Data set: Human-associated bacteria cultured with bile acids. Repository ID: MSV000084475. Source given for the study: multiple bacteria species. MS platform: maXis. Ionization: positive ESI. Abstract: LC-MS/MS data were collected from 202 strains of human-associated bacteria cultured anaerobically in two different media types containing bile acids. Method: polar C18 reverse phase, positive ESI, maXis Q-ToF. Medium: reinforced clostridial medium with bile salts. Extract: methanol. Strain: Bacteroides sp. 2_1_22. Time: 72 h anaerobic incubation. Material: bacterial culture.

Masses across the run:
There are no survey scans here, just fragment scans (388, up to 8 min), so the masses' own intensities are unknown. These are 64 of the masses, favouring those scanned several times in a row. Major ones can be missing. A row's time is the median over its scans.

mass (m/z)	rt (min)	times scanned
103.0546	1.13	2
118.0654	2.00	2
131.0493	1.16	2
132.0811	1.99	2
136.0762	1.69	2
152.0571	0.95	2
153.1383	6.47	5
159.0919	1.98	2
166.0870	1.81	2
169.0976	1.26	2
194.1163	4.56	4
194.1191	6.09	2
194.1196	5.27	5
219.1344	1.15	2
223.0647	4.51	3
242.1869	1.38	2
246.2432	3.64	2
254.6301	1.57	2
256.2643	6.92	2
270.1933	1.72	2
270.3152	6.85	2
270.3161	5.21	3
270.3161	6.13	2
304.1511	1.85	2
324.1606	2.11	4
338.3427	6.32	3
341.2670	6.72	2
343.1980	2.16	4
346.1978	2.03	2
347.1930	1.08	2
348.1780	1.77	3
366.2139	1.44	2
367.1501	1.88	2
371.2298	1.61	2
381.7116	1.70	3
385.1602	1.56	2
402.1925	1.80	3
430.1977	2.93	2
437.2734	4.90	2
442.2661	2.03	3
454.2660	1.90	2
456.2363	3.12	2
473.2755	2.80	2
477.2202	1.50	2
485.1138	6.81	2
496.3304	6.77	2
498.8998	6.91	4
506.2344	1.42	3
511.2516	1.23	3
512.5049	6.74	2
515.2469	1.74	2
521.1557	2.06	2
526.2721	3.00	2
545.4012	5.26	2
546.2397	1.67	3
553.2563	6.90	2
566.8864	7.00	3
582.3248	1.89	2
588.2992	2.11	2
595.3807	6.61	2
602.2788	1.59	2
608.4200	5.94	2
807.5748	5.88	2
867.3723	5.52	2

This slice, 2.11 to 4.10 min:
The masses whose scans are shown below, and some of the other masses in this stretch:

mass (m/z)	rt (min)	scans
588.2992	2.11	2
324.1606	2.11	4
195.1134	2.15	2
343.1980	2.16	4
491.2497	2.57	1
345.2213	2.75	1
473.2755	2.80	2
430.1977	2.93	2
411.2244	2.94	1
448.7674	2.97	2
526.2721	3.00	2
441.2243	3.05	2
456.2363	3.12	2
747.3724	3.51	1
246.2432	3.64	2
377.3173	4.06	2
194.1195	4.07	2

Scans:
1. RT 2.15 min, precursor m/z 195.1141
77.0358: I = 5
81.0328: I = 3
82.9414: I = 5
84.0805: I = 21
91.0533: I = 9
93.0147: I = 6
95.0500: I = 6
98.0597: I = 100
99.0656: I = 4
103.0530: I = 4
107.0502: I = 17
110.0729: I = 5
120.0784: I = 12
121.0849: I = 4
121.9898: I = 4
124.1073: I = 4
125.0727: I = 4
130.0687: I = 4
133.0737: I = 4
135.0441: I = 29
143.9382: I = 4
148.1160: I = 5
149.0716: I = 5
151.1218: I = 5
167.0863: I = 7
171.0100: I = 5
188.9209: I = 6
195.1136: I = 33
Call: The ion is C10H15N2O2+. A better scan would help confirm this. Estimated probability 0.96.
Peaks: 195.1136: C10H15N2O2+ (precursor) | 149.0716: C8H9N2O+ (loss of C2H6O) | 135.0441: C8H7O2+ (loss of C2H8N2) | 98.0597: C5H8NO+ (loss of C5H7NO) | 95.0500: C6H7O+ | 91.0533: C7H7+ | 84.0805: C5H10N+

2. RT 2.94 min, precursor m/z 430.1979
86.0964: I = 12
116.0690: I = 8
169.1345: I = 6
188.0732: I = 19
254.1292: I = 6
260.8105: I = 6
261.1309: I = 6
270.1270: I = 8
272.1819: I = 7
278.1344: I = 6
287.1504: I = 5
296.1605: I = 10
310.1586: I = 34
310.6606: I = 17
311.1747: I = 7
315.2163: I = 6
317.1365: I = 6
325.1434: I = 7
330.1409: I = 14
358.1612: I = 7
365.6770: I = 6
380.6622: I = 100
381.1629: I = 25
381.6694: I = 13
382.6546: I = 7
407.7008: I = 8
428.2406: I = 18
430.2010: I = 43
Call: By mass alone: 169.1345 C9H17N2O+, 86.0964 C5H12N+.

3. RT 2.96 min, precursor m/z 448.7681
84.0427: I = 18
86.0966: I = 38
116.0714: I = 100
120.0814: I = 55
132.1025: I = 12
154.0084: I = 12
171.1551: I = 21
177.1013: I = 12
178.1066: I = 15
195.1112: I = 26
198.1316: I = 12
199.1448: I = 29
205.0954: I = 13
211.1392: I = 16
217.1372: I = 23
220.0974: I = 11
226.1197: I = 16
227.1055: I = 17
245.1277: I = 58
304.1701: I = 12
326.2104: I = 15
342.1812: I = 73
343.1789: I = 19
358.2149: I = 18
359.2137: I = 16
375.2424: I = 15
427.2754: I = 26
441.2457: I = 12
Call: By mass alone: 132.1025 C6H14NO2+, 120.0814 C8H10N+, 116.0714 C5H10NO2+, 86.0966 C5H12N+.

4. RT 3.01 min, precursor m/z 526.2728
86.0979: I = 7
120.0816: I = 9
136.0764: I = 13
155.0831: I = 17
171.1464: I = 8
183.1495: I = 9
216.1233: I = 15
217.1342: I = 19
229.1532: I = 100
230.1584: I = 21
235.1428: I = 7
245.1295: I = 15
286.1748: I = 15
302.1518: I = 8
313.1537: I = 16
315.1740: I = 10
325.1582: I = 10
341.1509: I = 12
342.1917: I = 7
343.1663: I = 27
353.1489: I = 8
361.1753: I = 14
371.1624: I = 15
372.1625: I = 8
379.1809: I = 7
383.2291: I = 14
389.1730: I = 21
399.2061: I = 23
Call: By mass alone: 136.0764 C8H10NO+, 120.0816 C8H10N+.

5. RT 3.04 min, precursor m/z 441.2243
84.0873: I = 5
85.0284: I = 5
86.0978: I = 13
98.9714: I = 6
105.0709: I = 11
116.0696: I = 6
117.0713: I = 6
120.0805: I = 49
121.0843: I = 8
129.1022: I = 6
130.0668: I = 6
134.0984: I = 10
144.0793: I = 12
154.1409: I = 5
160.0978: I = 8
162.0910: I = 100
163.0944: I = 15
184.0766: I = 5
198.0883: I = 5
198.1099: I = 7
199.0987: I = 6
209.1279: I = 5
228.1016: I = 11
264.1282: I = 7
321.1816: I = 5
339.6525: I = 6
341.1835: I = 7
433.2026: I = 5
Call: Ion formula probably C22H29N6O4+. Estimated probability 0.53.
Peaks: 228.1016: C14H14NO2+ | 209.1279: C11H17N2O2+ | 199.0987: C11H11N4+ | 184.0766: C12H10NO+ | 162.0910: C10H12NO+ | 129.1022: C6H13N2O+ | 120.0805: C8H10N+ | 85.0284: C4H5O2+

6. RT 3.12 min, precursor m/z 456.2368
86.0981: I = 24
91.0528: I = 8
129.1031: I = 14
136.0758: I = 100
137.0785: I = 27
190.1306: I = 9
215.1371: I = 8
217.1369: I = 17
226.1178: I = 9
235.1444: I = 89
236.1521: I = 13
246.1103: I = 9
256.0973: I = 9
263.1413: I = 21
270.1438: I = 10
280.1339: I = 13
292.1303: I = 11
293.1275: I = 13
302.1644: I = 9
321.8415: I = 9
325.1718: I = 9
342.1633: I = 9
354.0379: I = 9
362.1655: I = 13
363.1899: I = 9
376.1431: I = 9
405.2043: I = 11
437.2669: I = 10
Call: By mass alone: 136.0758 C8H10NO+, 129.1031 C6H13N2O+.

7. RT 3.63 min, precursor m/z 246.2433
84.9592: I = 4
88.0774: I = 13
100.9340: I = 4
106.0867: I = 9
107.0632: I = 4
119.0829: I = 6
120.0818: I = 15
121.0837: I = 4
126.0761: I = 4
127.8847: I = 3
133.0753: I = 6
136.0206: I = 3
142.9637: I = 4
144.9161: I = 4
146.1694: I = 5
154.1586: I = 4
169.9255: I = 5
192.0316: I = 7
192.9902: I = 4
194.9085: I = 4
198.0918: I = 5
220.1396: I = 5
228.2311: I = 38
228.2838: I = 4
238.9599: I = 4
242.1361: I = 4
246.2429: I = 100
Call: Ion formula probably C14H32NO2+.

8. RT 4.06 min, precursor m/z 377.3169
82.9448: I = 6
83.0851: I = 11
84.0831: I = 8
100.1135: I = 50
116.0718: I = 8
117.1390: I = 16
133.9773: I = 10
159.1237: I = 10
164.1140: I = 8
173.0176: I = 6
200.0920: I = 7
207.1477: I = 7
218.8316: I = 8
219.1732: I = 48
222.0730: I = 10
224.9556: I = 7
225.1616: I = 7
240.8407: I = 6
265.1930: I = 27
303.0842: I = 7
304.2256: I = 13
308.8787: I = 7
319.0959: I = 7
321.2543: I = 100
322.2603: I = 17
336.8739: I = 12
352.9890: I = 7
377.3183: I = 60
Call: C23H41N2O2+; most likely C23H40N2O2 as [M+H]+. No structure assigned. Estimated probability 0.76.
Possible structures for C23H40N2O2 [M+H]+ (probability): CC(C)(C)c1cc(CCC(=O)NCCCCCCN)cc(C(C)(C)C)c1O 19% | CC(C)Cc1cc(CCC(=O)NCCCCCCN)cc(CC(C)C)c1O 5% | other 76%
Peaks: 377.3183: C23H41N2O2+ (precursor) | 321.2543: C19H33N2O2+ (loss of C4H8) | 304.2256: C19H30NO2+ (loss of C4H11N) | 219.1732: C15H23O+ | 117.1390: C6H17N2+ | 83.0851: C6H11+

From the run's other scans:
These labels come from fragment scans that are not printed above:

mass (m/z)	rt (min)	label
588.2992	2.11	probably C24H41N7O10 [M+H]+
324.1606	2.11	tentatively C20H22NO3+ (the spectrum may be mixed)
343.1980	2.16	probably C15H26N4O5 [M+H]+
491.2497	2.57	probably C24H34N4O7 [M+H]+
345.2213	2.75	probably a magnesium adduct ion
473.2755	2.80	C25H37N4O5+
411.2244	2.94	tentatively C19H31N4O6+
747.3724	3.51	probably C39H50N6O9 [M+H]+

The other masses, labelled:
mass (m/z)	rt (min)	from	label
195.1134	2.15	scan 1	probably C10H15N2O2+
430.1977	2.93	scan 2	unknown
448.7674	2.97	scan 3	unknown
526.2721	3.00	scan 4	unknown
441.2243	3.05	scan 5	tentatively C22H29N6O4+
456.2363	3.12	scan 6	unknown
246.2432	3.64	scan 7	tentatively C14H32NO2+
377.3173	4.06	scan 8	probably C23H40N2O2 [M+H]+
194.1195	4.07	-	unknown